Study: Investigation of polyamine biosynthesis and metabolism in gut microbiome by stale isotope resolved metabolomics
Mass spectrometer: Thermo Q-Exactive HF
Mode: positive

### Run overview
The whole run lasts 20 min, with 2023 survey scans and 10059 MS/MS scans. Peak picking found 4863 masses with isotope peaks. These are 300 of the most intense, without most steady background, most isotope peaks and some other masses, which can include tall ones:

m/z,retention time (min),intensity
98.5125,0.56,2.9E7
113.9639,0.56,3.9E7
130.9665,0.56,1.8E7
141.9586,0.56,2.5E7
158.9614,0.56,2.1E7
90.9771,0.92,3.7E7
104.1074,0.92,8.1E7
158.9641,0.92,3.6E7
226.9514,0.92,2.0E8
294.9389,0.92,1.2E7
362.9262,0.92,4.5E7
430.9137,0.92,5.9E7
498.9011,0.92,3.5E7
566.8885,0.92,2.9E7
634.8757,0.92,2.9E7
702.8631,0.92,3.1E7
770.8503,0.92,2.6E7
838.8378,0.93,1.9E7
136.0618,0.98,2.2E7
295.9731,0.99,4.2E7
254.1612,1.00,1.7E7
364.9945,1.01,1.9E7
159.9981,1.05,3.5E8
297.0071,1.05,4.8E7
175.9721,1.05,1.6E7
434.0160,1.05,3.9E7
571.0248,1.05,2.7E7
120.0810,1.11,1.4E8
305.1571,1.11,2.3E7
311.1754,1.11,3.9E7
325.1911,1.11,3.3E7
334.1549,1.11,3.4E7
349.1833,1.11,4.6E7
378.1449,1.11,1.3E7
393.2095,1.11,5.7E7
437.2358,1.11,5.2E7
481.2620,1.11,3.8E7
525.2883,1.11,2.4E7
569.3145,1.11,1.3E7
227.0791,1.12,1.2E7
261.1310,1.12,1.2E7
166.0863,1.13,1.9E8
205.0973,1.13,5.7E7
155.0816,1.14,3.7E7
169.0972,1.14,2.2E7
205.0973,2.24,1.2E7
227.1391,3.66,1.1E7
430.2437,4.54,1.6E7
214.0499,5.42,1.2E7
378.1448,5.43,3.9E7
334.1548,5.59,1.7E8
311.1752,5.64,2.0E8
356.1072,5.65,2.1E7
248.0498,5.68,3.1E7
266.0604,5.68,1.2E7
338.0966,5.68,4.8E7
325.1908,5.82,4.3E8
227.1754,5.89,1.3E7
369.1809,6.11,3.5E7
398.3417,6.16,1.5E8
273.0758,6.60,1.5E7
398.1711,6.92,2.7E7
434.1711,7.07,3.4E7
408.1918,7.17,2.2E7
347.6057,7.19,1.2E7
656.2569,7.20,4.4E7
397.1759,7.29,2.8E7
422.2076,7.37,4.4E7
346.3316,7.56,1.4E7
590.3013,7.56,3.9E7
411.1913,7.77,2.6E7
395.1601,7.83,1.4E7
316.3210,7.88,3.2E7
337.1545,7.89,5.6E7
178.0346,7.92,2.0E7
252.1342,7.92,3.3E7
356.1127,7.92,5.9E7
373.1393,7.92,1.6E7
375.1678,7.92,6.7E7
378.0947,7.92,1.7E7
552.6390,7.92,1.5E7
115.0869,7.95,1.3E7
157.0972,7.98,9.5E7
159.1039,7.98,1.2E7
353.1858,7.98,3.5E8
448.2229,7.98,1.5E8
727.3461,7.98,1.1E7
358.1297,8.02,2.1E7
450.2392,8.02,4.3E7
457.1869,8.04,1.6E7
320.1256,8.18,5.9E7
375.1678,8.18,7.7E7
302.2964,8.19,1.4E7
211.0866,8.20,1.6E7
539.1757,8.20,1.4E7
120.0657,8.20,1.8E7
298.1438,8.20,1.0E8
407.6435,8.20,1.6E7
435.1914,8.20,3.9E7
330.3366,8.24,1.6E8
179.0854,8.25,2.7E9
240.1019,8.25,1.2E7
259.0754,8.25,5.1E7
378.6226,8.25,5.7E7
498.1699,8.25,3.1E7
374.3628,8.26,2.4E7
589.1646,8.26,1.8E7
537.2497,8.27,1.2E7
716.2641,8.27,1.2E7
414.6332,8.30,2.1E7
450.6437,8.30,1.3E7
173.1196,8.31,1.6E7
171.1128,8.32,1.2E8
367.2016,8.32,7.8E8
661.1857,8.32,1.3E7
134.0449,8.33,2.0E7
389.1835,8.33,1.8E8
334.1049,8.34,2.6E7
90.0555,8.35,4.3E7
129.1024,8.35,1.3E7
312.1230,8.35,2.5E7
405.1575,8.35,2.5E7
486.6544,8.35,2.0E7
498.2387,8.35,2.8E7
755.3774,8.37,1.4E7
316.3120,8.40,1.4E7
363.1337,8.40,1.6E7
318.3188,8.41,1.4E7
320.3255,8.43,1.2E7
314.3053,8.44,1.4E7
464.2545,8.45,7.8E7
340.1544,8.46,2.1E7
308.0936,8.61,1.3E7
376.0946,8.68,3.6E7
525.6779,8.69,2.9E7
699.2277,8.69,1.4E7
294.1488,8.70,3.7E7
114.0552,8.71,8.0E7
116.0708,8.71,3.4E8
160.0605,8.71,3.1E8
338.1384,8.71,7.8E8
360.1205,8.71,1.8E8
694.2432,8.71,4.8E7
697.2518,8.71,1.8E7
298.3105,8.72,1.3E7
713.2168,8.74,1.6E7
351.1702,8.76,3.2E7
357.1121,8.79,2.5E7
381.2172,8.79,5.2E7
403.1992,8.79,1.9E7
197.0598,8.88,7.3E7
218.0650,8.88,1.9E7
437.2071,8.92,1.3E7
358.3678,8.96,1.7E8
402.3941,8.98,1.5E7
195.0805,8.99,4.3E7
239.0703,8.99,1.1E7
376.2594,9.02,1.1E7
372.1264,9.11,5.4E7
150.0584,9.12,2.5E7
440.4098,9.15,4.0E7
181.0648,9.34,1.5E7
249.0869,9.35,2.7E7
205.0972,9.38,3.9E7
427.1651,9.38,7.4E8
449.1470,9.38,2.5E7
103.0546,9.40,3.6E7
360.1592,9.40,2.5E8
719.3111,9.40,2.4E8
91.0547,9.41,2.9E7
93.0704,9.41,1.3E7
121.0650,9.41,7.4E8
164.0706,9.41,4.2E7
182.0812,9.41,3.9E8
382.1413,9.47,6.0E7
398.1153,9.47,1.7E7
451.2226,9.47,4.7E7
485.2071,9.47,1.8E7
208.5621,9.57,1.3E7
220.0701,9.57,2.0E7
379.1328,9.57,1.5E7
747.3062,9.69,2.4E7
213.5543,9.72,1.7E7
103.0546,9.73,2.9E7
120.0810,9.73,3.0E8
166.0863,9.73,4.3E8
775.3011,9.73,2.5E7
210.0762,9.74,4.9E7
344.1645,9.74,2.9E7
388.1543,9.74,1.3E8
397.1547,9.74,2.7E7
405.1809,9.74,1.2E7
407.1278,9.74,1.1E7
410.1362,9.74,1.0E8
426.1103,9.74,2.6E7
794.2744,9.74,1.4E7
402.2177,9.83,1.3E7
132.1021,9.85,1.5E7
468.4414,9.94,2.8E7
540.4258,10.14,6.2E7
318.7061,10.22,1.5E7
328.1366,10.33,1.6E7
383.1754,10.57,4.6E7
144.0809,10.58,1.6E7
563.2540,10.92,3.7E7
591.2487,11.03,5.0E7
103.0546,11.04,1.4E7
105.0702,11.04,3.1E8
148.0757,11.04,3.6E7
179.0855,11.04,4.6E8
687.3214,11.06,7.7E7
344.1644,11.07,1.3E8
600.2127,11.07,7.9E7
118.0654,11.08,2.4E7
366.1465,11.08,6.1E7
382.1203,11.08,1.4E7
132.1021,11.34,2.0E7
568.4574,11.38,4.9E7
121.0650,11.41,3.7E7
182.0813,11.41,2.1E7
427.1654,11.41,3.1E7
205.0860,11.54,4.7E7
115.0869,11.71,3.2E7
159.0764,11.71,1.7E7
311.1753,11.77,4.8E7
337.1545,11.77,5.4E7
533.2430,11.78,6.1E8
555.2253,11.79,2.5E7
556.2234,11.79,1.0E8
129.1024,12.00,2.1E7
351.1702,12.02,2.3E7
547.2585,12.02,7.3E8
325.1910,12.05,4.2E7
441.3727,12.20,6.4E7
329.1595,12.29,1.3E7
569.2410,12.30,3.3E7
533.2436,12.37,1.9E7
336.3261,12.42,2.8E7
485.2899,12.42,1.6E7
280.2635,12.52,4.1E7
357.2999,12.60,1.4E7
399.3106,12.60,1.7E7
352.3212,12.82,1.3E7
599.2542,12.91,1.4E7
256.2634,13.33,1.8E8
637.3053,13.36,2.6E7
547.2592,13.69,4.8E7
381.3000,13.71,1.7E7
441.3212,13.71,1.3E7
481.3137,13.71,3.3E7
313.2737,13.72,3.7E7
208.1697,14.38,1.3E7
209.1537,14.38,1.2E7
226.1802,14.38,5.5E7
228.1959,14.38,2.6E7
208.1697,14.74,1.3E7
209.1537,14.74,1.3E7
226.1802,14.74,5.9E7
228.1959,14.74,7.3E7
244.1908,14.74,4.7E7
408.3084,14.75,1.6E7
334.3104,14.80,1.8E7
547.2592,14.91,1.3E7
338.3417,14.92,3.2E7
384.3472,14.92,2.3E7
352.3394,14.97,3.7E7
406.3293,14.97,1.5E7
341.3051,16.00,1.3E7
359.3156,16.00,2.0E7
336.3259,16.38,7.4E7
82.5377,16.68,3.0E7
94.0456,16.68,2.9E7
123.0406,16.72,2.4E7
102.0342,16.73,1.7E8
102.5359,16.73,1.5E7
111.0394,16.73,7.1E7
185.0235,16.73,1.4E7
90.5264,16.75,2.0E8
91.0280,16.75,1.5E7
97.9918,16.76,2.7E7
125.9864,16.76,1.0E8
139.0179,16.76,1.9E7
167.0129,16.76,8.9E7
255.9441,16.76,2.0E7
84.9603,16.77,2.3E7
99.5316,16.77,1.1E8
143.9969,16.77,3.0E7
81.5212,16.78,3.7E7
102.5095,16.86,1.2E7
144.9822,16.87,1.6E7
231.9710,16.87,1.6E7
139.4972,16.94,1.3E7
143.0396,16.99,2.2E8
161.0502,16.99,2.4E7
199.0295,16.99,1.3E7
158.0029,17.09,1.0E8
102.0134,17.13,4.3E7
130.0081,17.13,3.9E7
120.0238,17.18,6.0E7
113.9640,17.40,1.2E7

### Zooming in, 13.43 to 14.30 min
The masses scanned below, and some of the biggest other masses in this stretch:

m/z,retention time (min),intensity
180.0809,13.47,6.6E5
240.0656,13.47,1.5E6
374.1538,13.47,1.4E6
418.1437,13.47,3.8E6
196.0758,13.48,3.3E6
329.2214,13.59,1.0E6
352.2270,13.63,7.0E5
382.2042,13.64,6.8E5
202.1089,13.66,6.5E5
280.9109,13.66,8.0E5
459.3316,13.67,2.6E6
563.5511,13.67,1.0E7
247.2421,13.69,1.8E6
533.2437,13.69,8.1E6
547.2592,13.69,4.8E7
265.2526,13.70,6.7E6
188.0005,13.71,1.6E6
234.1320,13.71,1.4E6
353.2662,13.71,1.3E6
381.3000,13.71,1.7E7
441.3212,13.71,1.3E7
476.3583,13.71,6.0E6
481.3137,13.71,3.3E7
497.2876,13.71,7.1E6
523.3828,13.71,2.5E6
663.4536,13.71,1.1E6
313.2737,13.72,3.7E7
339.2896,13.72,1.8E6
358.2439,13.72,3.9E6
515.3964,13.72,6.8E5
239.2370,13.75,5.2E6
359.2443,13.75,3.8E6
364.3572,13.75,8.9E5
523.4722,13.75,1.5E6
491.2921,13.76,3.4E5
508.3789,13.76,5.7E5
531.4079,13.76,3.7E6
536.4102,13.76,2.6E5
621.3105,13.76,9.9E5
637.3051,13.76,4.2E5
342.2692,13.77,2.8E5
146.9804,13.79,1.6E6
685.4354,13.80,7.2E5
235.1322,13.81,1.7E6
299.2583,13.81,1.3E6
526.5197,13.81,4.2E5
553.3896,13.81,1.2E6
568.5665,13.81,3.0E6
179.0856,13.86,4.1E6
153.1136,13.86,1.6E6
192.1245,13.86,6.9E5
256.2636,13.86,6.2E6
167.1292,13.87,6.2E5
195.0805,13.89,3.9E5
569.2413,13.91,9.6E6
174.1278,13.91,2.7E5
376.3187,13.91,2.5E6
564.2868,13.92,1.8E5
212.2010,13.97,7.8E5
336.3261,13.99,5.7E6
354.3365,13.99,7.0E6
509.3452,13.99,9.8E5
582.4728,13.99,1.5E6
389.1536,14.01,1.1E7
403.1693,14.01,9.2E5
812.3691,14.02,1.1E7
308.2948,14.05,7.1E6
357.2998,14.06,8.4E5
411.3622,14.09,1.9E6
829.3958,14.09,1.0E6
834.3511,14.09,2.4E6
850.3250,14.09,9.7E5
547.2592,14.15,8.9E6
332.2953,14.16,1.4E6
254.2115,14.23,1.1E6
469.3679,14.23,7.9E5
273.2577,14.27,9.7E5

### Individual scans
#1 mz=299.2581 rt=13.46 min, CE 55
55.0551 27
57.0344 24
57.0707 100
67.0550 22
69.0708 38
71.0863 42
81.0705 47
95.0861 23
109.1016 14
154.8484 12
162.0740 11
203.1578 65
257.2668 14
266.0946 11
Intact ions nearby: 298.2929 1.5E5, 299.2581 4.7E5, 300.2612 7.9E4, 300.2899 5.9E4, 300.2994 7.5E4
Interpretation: Ion formula C18H35O3+; adduct and structure open. (p = 1.00)

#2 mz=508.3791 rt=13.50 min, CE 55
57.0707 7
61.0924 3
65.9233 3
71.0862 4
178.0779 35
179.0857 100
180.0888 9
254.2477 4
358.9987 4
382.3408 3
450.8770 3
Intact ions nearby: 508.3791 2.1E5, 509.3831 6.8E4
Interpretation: Peaks explained: 179.0857 C14H11+, 57.0707 C4H9+. Tentative composition C33H50NO3+. (p = 0.78)

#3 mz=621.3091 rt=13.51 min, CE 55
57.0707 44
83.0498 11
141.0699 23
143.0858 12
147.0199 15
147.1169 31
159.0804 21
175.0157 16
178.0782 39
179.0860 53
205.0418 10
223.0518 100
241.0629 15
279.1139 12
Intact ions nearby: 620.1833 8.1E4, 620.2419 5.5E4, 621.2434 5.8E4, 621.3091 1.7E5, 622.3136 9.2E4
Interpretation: Fragments: 223.0518 C11H12O3P+, 179.0860 C14H11+, 57.0707 C4H9+. Likely formula C33H50O7P2 ([M+H]+, ion C33H51O7P2+). (p = 0.89).
Ranked candidates for C33H50O7P2 [M+H]+: CC(C)(C)c1ccc(OP2OCC3(CO2)COP(=O)(Oc2ccc(C(C)(C)C)cc2C(C)(C)C)OC3)c(C(C)(C)C)c1, p=0.17; CC(C)(C)c1ccc(OP2(=O)OCC3(CO2)COP(=O)(c2ccc(C(C)(C)C)cc2C(C)(C)C)OC3)c(C(C)(C)C)c1 (in silico), p=0.03; not listed, p=0.80

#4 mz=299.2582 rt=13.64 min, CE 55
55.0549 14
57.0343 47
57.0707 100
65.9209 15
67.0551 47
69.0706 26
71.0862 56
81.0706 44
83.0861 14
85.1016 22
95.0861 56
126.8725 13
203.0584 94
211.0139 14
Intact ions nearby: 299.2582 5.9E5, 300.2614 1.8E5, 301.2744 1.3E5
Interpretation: Assigned product ions: 95.0861 C7H11+, 81.0706 C6H9+, 71.0862 C5H11+, 67.0551 C5H7+, 57.0707 C4H9+, 57.0343 C3H5O+. Probably MG 15:0, C18H36O4, as [M+H-H2O]+. (p = 0.77)

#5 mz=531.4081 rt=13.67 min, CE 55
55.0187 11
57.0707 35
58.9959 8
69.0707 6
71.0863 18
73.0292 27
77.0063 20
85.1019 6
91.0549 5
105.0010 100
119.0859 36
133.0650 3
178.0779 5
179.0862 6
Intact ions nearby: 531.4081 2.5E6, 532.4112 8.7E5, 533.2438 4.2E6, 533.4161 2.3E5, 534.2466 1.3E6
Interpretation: Assigned ions: 119.0859 C9H11+, 105.0010 C3H5O2S+, 77.0063 C2H5OS+, 73.0292 C3H5O2+, 71.0863 C5H11+, 57.0707 C4H9+. [M+H]+ of C30H58O5S; probably CCCCCCCCCCCCOC(=O)CCSCCC(=O)OCCCCCCC(O)CCCCC or a near isomer. (p = 0.84)

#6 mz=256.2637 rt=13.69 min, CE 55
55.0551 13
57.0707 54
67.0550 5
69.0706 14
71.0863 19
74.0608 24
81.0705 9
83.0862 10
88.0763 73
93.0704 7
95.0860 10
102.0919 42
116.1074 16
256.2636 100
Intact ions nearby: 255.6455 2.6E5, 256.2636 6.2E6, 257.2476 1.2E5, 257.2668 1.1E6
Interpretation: Fragments: 102.0919 C5H12NO+, 88.0763 C4H10NO+, 74.0608 C3H8NO+, 57.0707 C4H9+. [M+H]+ of C16H33NO; probably Palmitamide, CCCCCCCCCCCCCCCC(N)=O or a near isomer. (p = 0.87) Class: Fatty Acyls.

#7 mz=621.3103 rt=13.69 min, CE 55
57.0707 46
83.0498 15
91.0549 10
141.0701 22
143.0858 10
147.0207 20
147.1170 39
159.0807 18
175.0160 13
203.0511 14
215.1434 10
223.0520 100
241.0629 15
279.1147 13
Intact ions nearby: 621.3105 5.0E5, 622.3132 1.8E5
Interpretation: Assigned ions: 223.0520 C11H12O3P+, 147.1170 C11H15+, 57.0707 C4H9+. Likely formula C33H50O7P2 ([M+H]+, ion C33H51O7P2+). (p = 0.88)

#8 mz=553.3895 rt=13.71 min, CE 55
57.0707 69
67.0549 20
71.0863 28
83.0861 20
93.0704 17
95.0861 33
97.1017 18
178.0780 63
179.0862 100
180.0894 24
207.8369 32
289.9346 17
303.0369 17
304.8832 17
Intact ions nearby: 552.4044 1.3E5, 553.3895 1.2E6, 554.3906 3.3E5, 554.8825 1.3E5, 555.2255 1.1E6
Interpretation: Elutes with scan 5, and the two masses fit one molecule, C30H58O5S, as [M+H]+ there and [M+Na]+ here. So this ion is probably C30H58NaO5S+.

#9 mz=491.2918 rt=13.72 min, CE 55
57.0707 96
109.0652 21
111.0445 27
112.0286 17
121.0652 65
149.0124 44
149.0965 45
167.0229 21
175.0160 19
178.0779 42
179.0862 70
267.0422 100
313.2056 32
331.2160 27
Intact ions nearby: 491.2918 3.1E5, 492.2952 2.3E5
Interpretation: Small ions: 149.0965 C10H13O+, 121.0652 C8H9O+, 111.0445 C6H7O2+, 109.0652 C7H9O+.

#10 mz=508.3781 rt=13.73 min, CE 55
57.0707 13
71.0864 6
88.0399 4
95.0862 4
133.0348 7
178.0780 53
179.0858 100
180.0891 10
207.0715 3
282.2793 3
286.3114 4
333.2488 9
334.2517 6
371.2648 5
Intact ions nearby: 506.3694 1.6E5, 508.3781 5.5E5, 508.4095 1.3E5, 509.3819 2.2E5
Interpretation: Assigned ions: 179.0858 C14H11+, 71.0864 C5H11+, 57.0707 C4H9+. Tentative composition C33H50NO3+. (p = 0.78)

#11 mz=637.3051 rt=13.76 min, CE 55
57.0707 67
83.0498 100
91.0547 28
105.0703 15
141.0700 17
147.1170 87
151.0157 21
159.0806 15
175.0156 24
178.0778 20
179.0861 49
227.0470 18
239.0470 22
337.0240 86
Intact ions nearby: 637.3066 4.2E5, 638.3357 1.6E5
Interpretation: Small ions: 159.0806 C11H11O+, 147.1170 C11H15+, 141.0700 C11H9+, 91.0547 C7H7+, 83.0498 C5H7O+.

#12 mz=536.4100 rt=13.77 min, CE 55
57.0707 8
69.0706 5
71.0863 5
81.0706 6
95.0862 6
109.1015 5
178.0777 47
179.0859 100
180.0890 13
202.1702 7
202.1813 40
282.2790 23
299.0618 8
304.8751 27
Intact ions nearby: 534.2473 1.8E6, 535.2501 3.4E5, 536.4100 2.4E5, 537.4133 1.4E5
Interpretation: Small ions: 109.1015 C8H13+, 95.0862 C7H11+, 81.0706 C6H9+, 71.0863 C5H11+.

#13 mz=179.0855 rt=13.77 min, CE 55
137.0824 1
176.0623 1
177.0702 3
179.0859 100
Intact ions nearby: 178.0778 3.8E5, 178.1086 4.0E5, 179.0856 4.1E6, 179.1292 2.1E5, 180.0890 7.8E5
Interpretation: Ion formula C14H11+; adduct and structure open. Possibly formed in the source.

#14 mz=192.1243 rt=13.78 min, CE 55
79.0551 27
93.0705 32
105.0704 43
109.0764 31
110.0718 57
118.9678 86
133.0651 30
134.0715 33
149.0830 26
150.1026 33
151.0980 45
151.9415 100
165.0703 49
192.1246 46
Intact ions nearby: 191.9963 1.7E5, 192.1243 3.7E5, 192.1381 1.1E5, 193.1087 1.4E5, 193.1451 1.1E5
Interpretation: Ion formula C9H14N5+; adduct and structure open. This scan alone may not settle the call.

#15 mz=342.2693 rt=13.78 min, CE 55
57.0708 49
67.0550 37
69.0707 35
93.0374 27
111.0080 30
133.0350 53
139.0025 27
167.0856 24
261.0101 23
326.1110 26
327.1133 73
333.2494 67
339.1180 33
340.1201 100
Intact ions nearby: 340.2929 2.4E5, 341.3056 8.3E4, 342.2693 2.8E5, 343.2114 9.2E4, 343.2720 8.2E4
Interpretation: Small ions: 111.0080 C5H3O3+.

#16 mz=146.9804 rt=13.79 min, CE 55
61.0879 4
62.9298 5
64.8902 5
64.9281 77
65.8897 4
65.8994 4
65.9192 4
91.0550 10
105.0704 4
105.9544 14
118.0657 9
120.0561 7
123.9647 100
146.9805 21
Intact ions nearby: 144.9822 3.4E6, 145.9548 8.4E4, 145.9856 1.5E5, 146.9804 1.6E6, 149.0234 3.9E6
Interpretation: Reads as inorganic or metal-containing ion. (p = 0.80)

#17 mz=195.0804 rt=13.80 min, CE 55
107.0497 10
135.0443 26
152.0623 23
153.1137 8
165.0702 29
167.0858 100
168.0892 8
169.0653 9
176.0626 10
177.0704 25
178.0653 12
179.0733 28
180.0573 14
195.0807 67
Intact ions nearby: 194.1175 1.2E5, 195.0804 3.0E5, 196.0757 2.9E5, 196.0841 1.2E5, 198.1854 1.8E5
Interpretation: Precursor loses H2O to 177.0704, CO to 167.0858, CH2O to 165.0702. Small ions: 107.0497 C7H7O+.

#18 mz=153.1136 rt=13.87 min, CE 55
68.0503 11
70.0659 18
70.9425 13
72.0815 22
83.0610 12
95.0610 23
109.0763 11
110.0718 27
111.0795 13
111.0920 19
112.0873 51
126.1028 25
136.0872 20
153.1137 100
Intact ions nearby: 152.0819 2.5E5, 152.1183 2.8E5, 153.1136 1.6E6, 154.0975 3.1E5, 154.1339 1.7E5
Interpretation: Fragments: 112.0873 C5H10N3+, 110.0718 C5H8N3+. Ion formula C7H13N4+; adduct and structure open. (p = 0.99)

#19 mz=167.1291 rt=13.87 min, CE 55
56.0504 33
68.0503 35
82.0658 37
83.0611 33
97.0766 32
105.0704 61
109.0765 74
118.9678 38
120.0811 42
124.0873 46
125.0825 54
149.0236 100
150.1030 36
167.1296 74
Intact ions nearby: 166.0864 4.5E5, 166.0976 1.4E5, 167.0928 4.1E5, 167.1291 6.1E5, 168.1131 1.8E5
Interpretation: Assigned product ions: 150.1030 C8H12N3+, 125.0825 C5H9N4+, 124.0873 C6H10N3+, 109.0765 C6H9N2+, 82.0658 C5H8N+, 68.0503 C4H6N+. Tentative composition C8H15N4+. (p = 0.81)

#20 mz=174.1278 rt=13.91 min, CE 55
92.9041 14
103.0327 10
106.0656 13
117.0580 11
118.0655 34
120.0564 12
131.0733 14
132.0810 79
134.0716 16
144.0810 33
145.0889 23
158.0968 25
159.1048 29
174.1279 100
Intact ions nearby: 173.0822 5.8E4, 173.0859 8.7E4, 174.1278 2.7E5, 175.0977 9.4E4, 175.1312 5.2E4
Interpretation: [M+H]+ of C12H15N; probably 2,2,4-Trimethyl-1,2-dihydroquinoline, CC1=CC(C)(C)Nc2ccccc21 or a near isomer. (p = 0.71).
Ranked candidates for C12H15N [M+H]+: 2,2,4-Trimethyl-1,2-dihydroquinoline, CC1=CC(C)(C)Nc2ccccc21, p=0.42; not listed, p=0.58

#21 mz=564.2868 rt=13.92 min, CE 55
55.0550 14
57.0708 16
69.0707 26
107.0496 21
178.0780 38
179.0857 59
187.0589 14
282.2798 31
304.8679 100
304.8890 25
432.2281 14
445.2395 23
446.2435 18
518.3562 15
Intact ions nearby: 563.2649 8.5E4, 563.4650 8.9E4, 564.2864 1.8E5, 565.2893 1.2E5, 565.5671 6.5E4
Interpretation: Tentative composition C35H38N3O4+. Another ion of the same compound would help confirm this.

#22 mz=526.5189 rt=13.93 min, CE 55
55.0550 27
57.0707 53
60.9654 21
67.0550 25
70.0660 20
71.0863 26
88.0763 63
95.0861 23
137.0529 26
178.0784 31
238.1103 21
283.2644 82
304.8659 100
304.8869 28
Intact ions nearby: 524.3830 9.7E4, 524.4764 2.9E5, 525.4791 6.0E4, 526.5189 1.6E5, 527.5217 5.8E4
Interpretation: Small ions: 95.0861 C7H11+, 88.0763 C4H10NO+.

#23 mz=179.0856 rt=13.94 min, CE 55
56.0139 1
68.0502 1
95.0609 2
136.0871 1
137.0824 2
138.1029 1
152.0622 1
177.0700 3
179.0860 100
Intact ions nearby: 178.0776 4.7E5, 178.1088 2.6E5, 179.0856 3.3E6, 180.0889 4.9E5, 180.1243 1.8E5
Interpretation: Ion formula C14H11+; adduct and structure open. This scan alone may not settle the call.

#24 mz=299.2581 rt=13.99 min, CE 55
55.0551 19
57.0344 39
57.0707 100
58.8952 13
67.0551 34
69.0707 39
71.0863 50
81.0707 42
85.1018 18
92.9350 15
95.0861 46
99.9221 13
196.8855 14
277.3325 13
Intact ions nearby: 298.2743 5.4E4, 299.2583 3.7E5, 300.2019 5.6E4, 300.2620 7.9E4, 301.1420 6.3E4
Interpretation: Fragment formulas: 71.0863 C5H11+, 57.0707 C4H9+. A weak lead: MG 15:0, C18H36O4, [M+H-H2O]+. (p = 0.50)

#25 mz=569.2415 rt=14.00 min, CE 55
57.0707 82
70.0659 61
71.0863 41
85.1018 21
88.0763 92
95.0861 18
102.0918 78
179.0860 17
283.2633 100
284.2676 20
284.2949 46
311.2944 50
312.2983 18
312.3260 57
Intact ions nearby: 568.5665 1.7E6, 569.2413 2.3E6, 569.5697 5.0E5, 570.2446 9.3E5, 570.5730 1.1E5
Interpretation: Likely formula C35H34N2O4 ([M+Na]+, ion C35H34N2NaO4+). Another ion of the same compound would help confirm this. (p = 0.81) The spectrum may be mixed.

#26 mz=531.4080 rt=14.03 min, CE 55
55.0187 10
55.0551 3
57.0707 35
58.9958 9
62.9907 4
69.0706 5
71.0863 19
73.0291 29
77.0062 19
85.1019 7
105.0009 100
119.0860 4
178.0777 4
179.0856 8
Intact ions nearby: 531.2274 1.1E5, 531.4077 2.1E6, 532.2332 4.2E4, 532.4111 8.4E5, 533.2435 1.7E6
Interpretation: Fragments: 105.0009 C3H5O2S+, 73.0291 C3H5O2+, 57.0707 C4H9+. [M+H]+ of C30H58O5S; probably CCCCCCCCCCCCOC(=O)CCSCCC(=O)OCCCCCCC(O)CCCCC or a near isomer. (p = 0.85) Class: Carboxylic acids and derivatives.

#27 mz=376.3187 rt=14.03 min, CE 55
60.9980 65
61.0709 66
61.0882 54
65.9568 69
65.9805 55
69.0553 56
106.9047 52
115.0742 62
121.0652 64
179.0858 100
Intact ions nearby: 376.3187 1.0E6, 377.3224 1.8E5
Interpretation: Ion formula C22H43NNaO2+; adduct and structure open. Another ion of the same compound would help confirm this. Some main peaks are unassigned, so the spectrum may be mixed.

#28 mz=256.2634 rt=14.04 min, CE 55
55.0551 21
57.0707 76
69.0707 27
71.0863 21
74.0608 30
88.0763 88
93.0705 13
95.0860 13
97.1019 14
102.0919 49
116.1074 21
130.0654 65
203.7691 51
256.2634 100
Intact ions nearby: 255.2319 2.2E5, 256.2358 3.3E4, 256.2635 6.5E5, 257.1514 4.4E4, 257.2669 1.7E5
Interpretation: Fragment formulas: 102.0919 C5H12NO+, 88.0763 C4H10NO+, 57.0707 C4H9+. [M+H]+ of C16H33NO; probably Palmitamide, CCCCCCCCCCCCCCCC(N)=O or a near isomer. (p = 0.81).
Ranked candidates for C16H33NO [M+H]+: Palmitamide, CCCCCCCCCCCCCCCC(N)=O, p=0.46; not listed, p=0.54

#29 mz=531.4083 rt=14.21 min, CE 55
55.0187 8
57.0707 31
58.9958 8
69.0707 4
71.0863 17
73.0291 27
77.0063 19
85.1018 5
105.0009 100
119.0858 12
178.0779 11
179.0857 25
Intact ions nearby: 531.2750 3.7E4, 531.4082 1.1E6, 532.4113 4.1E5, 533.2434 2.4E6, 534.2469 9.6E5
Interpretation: Fragment formulas: 119.0858 C9H11+, 105.0009 C3H5O2S+, 77.0063 C2H5OS+, 73.0291 C3H5O2+, 71.0863 C5H11+, 57.0707 C4H9+. [M+H]+ of C30H58O5S; probably CCCCCCCCCCCCOC(=O)CCSCCC(=O)OCCCCCCC(O)CCCCC or a near isomer. (p = 0.83)

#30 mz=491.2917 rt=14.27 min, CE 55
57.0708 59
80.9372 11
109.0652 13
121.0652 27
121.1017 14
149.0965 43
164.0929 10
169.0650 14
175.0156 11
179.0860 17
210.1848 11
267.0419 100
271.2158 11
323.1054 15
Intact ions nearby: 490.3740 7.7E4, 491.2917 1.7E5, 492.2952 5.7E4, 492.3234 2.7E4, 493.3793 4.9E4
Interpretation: Fragments: 267.0419 C12H12O5P+, 57.0708 C4H9+. Likely formula C28H43O5P ([M+H]+, ion C28H44O5P+). (p = 0.90)

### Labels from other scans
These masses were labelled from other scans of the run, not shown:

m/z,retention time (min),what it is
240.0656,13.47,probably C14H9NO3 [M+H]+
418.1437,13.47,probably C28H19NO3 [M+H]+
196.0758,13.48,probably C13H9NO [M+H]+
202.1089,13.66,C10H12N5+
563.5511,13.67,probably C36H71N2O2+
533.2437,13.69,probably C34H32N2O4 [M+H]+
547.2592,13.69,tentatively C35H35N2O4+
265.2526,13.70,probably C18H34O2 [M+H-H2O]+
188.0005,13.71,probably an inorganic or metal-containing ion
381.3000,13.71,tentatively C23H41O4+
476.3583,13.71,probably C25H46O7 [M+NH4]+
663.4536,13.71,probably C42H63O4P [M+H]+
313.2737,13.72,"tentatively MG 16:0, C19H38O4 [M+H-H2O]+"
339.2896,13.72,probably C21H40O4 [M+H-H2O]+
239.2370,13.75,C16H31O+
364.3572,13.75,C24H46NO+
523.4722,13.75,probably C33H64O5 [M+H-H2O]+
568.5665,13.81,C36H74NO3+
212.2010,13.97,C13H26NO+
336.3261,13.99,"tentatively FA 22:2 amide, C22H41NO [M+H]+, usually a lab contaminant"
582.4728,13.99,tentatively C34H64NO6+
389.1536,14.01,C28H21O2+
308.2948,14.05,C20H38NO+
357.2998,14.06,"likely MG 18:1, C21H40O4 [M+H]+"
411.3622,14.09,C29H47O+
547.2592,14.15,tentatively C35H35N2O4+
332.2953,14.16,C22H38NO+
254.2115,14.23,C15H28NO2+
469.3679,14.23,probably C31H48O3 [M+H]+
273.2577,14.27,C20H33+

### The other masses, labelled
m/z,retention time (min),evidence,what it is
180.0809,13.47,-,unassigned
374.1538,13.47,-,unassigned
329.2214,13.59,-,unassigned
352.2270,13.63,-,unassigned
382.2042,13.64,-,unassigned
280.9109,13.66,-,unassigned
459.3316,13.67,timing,probably [M+H]+ of the molecule that gives 476.3583 (C25H46O7)
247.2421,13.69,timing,probably [M+H-2H2O]+ of the molecule that gives 265.2526 (C18H34O2)
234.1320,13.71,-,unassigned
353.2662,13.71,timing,probably [M+Na]+ of the molecule that gives 313.2737 (tentatively MG 16:0)
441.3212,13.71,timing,probably [M+H-H2O]+ of the molecule that gives 476.3583 (C25H46O7)
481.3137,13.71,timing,probably [M+Na]+ of the molecule that gives 476.3583 (C25H46O7)
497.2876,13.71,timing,probably [M+K]+ of the molecule that gives 476.3583 (C25H46O7)
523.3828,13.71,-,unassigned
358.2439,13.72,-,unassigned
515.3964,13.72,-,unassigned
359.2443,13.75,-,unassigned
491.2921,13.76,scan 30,probably C28H43O5P [M+H]+
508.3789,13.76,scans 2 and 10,tentatively C33H50NO3+
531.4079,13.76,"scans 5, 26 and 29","likely CCCCCCCCCCCCOC(=O)CCSCCC(=O)OCCCCCCC(O)CCCCC or an isomer, C30H58O5S [M+H]+, usually a lab contaminant"
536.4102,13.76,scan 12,unassigned
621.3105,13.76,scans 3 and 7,probably C33H50O7P2 [M+H]+
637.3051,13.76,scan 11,unassigned
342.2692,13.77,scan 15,unassigned
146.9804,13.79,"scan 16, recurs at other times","probably an inorganic or metal-containing ion (perhaps background, or a peak's tail)"
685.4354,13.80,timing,probably [M+Na]+ of the molecule that gives 663.4536 (C42H63O4P)
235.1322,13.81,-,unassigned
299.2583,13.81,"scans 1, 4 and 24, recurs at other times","likely MG 15:0, C18H36O4 [M+H-H2O]+ (perhaps background, or a peak's tail)"
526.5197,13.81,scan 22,unassigned
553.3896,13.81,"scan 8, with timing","probably [M+Na]+ of the molecule that gives 531.4079 (likely CCCCCCCCCCCCOC(=O)CCSCCC(=O)OCCCCCCC(O)CCCCC or an isomer), usually a lab contaminant"
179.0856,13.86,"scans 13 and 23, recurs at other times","probably C14H11+ (perhaps background, or a peak's tail)"
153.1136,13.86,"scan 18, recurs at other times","C7H13N4+ (perhaps background, or a peak's tail)"
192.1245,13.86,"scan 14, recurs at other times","probably C9H14N5+ (perhaps background, or a peak's tail)"
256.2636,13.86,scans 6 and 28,"likely Palmitamide or an isomer, C16H33NO [M+H]+, usually a lab contaminant"
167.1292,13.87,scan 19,tentatively C8H15N4+
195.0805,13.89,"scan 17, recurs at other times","unassigned (perhaps background, or a peak's tail)"
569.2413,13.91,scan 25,probably C35H34N2O4 [M+Na]+ (the spectrum may be mixed)
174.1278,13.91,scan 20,"likely 2,2,4-Trimethyl-1,2-dihydroquinoline or an isomer, C12H15N [M+H]+, usually a lab contaminant"
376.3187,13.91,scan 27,probably C22H43NNaO2+ (the spectrum may be mixed)
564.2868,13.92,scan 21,tentatively C35H38N3O4+
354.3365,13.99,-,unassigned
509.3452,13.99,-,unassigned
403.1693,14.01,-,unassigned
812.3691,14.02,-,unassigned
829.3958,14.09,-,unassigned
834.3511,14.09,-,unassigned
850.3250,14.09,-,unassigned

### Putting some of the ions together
- At 13.70 min, 2 masses probably come from one molecule, C18H34O2: 265.2526 [M+H-H2O]+ and 247.2421 [M+H-2H2O]+.
- At 13.71 min, 5 masses probably come from one molecule, C25H46O7: 476.3583 [M+NH4]+, 459.3316 [M+H]+, 481.3137 [M+Na]+, 497.2876 [M+K]+ and 441.3212 [M+H-H2O]+.
- At 13.71 min, 2 masses probably come from one molecule, C42H63O4P: 663.4536 [M+H]+ and 685.4354 [M+Na]+.
- At 13.72 min, 2 masses probably come from one molecule, tentatively MG 16:0 (C19H38O4): 313.2737 [M+H-H2O]+ and 353.2662 [M+Na]+.
- At 13.76 min, 2 masses probably come from one molecule, likely CCCCCCCCCCCCOC(=O)CCSCCC(=O)OCCCCCCC(O)CCCCC or an isomer (C30H58O5S), usually a lab contaminant: 531.4079 [M+H]+ and 553.3896 [M+Na]+.